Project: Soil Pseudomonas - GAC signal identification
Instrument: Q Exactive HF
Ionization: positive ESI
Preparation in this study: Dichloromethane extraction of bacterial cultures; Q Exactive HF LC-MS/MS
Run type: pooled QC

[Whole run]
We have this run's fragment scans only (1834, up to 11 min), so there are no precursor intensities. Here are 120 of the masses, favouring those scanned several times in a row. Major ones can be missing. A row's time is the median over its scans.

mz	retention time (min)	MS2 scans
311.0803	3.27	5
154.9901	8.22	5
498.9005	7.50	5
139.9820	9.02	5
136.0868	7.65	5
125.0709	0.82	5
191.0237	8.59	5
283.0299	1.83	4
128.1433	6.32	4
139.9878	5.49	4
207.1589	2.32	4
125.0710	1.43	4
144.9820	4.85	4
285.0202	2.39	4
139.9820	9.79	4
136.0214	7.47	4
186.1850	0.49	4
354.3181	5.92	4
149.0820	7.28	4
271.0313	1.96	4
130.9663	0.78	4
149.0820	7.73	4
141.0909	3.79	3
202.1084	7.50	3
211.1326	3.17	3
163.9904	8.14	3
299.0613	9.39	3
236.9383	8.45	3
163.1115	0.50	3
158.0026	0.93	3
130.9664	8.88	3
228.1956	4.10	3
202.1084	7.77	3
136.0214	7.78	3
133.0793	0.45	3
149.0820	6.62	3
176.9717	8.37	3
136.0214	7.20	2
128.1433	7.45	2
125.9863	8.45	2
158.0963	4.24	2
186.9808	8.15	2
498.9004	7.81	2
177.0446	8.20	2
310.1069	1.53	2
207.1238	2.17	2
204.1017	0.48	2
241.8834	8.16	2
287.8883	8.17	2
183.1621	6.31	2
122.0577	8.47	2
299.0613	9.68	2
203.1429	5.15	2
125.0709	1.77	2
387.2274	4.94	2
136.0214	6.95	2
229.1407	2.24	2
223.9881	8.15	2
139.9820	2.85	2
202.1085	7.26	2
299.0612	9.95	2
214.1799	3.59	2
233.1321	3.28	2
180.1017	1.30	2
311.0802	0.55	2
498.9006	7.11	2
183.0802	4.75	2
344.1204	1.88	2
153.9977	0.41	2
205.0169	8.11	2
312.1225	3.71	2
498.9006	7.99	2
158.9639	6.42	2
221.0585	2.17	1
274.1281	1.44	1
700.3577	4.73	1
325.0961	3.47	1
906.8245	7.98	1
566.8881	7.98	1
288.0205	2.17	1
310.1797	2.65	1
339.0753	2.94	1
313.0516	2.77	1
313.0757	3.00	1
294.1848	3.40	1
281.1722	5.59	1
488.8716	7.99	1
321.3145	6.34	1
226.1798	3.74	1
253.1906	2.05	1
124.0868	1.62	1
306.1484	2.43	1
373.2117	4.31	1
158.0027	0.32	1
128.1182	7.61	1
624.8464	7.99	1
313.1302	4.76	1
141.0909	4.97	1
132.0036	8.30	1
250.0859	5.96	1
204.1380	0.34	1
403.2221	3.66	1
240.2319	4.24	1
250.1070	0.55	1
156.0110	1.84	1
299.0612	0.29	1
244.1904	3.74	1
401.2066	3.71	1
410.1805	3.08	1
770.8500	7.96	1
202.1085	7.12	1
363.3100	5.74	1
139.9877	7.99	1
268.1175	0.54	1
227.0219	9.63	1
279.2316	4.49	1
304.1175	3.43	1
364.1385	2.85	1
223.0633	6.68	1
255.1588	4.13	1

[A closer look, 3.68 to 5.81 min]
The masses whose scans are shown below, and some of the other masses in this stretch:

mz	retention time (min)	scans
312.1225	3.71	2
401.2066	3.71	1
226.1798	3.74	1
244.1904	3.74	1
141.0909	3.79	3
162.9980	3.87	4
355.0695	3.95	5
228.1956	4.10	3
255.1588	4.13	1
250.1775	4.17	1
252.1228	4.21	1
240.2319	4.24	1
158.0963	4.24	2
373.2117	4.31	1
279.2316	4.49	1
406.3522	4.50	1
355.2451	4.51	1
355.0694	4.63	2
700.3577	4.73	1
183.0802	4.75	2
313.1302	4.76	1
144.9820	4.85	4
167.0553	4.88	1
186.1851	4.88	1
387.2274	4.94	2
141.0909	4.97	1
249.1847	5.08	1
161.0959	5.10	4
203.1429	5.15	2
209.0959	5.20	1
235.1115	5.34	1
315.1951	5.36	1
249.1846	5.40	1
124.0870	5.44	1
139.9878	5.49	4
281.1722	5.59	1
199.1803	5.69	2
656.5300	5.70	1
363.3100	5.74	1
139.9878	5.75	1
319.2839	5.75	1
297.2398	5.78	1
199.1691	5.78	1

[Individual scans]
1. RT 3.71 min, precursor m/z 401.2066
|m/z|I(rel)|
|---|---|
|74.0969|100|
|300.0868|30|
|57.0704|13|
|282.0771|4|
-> Ranked ion formulas (unconfirmed): C22H29N2O5+ 0.60. The first would be C22H28N2O5 as [M+H]+. If C22H29N2O5+: fragments: 300.0868 C16H14NO5+, 74.0969 C4H12N+, 57.0704 C4H9+. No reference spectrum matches.

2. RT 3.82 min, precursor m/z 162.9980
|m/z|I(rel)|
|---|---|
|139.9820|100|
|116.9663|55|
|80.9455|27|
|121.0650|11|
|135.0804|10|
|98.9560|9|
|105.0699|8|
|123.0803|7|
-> Reads as inorganic or metal-containing ion.

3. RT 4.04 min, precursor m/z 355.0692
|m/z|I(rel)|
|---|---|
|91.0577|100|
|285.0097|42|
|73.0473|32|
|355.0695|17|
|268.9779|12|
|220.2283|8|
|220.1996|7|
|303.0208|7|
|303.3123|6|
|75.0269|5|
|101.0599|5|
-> Reads as siloxane background ion.

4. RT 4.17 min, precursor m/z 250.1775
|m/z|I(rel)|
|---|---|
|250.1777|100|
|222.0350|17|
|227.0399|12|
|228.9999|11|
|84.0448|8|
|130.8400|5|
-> Ion formula C13H25NNaO2+; adduct and structure open. This ion alone may not settle the call.

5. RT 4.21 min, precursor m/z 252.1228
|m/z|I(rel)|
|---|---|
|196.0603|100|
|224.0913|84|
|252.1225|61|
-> Likely CCOC(=O)c1cc(C(=O)OCC)c(C)nc1C (C13H17NO4, [M+H]+). Likely class: Pyridines and derivatives.
Fragment ions:
- 252.1225 C13H18NO4+ (precursor)
- 224.0913 C11H14NO4+ (loss of C2H4)
- 196.0603 C9H10NO4+ (loss of C4H8)
Chance of each structure for C13H17NO4 [M+H]+:
- CCOC(=O)c1cc(C(=O)OCC)c(C)nc1C: 0.73
- diethyl 2-ethylpyridine-3,5-dicarboxylate, CCOC(=O)c1cnc(CC)c(C(=O)OCC)c1: 0.08
- not listed: 0.19

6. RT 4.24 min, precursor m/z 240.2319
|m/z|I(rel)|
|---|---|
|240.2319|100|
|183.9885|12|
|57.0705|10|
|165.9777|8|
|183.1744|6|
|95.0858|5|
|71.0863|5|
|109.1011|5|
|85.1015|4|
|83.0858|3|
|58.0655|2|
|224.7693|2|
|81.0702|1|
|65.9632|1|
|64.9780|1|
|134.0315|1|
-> Tentative composition C15H30NO+.
Fragment ions:
- 240.2319 C15H30NO+ (precursor)
- 183.1744 C12H23O+ (loss of C3H7N)
- 109.1011 C8H13+
- 95.0858 C7H11+
- 85.1015 C6H13+
- 83.0858 C6H11+
- 81.0702 C6H9+
- 71.0863 C5H11+
- 58.0655 C3H8N+
- 57.0705 C4H9+

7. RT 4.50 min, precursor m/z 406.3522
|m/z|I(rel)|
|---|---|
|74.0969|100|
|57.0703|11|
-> Tentative composition C22H48NO5+.
Fragment ions:
- 74.0969 C4H12N+
- 57.0703 C4H9+

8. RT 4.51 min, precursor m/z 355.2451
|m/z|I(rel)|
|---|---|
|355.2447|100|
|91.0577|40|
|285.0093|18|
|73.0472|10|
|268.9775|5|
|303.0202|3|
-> Reads as siloxane background ion.

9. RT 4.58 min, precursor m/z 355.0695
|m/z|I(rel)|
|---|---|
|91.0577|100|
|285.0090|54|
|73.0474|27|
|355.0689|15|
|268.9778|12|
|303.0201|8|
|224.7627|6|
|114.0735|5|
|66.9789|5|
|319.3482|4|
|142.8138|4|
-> Reads as siloxane background ion.

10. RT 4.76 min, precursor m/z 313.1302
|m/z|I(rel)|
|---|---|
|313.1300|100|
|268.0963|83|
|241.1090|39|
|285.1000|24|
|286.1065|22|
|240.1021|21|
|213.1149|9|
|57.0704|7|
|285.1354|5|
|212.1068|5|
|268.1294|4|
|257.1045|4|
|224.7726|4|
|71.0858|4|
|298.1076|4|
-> Precursor loses C2H4 to 285.1000. Fragments with one fitting formula: 57.0704 C4H9+. Formula: undetermined. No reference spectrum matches.

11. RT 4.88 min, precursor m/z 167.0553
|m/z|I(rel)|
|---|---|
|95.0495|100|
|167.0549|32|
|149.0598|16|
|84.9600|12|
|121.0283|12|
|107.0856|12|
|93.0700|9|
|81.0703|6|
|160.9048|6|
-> Formula: undetermined. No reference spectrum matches.

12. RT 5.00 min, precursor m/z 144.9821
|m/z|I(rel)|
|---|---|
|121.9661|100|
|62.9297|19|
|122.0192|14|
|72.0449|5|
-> Reads as inorganic or metal-containing ion.

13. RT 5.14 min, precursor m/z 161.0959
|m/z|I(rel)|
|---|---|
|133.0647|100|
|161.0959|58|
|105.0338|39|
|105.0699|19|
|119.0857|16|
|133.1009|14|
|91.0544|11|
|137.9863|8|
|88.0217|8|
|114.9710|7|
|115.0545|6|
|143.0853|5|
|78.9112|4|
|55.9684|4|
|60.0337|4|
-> Ion formula C11H13O+; adduct and structure open. This scan alone may not settle the call.
Fragment ions:
- 161.0959 C11H13O+ (precursor)
- 143.0853 C11H11+ (loss of H2O)
- 133.1009 C10H13+ (loss of CO)
- 133.0647 C9H9O+ (loss of C2H4)
- 119.0857 C9H11+ (loss of C2H2O)
- 115.0545 C9H7+ (loss of C2H6O)
- 105.0699 C8H9+ (loss of C3H4O)
- 105.0338 C7H5O+ (loss of C4H8)
- 91.0544 C7H7+ (loss of C4H6O)

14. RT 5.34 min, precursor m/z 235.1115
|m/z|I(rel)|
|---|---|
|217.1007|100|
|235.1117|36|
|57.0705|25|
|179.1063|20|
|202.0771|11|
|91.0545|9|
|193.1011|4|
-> C17H15O+; most likely C17H14O as [M+H]+. No structure assigned.
Fragment ions:
- 235.1117 C17H15O+ (precursor)
- 217.1007 C17H13+ (loss of H2O)
- 202.0771 C16H10+•
- 193.1011 C15H13+ (loss of C2H2O)
- 91.0545 C7H7+

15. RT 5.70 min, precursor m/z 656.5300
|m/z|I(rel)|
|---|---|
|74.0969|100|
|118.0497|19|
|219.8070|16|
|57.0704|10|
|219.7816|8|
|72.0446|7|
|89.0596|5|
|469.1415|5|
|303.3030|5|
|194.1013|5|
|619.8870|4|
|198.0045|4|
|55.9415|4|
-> Fragments with one fitting formula: 118.0497 C4H8NO3+, 89.0596 C4H9O2+, 74.0969 C4H12N+, 72.0446 C3H6NO+. Formula: undetermined. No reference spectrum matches.

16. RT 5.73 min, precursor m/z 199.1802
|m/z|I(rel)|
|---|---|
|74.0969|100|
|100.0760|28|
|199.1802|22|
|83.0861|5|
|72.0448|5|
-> C11H23N2O+; most likely C11H22N2O as [M+H]+. No structure assigned.
Fragment ions:
- 199.1802 C11H23N2O+ (precursor)
- 100.0760 C5H10NO+ (loss of C6H13N)
- 83.0861 C6H11+
- 74.0969 C4H12N+
- 72.0448 C3H6NO+
Chance of each structure for C11H22N2O [M+H]+:
- 3-cyclohexyl-1,1-diethylurea, CCN(CC)C(=O)NC1CCCCC1: 0.20
- not listed: 0.80

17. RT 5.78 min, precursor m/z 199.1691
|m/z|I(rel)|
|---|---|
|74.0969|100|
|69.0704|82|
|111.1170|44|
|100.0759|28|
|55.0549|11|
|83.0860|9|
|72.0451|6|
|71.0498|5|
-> C12H23O2+; most likely C12H22O2 as [M+H]+. No structure assigned.
Fragment ions:
- 111.1170 C8H15+ (loss of C4H8O2)
- 83.0860 C6H11+
- 71.0498 C4H7O+
- 69.0704 C5H9+
- 55.0549 C4H7+

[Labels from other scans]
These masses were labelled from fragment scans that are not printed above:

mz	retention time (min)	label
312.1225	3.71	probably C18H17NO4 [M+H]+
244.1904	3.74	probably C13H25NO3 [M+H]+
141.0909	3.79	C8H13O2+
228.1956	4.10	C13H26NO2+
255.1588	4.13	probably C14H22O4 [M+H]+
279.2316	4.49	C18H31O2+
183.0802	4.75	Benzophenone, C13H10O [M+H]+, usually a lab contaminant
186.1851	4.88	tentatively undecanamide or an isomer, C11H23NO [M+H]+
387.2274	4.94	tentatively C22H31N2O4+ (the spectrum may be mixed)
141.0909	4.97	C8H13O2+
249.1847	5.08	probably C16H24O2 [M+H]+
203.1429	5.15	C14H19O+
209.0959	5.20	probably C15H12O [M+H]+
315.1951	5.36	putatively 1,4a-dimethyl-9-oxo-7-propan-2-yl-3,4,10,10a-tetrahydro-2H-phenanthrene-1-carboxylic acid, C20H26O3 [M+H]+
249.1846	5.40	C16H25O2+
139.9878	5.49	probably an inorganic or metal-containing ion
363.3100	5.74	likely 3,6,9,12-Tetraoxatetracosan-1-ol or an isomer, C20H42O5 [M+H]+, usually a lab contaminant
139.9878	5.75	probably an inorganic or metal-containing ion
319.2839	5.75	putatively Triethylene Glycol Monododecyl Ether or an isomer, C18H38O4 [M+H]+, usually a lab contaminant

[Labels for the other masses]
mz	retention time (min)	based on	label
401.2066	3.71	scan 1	unlabelled
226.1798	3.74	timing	probably [M+H-H2O]+ of the molecule that gives 244.1904 (C13H25NO3)
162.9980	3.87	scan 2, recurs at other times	probably an inorganic or metal-containing ion (perhaps background, or a peak's tail)
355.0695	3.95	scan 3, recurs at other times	probably a siloxane background ion (perhaps background, or a peak's tail)
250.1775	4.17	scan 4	probably C13H25NNaO2+
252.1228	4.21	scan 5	likely CCOC(=O)c1cc(C(=O)OCC)c(C)nc1C, C13H17NO4 [M+H]+
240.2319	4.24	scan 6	tentatively C15H30NO+
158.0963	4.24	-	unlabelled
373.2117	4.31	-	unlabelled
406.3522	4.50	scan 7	tentatively C22H48NO5+
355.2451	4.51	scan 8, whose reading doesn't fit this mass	unlabelled
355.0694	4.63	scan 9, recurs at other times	probably a siloxane background ion (perhaps background, or a peak's tail)
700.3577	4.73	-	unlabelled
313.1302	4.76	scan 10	unlabelled
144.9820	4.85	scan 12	probably an inorganic or metal-containing ion
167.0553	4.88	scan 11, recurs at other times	unlabelled (perhaps background, or a peak's tail)
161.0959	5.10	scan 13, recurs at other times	probably C11H13O+ (perhaps background, or a peak's tail)
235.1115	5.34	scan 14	probably C17H14O [M+H]+
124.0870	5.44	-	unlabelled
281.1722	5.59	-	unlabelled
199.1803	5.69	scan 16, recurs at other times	probably C11H22N2O [M+H]+ (perhaps background, or a peak's tail)
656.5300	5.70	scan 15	unlabelled
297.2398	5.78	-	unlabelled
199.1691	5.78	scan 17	probably C12H22O2 [M+H]+

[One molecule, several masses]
- At 3.74 min, 2 masses probably come from one molecule, C13H25NO3: 244.1904 [M+H]+ and 226.1798 [M+H-H2O]+.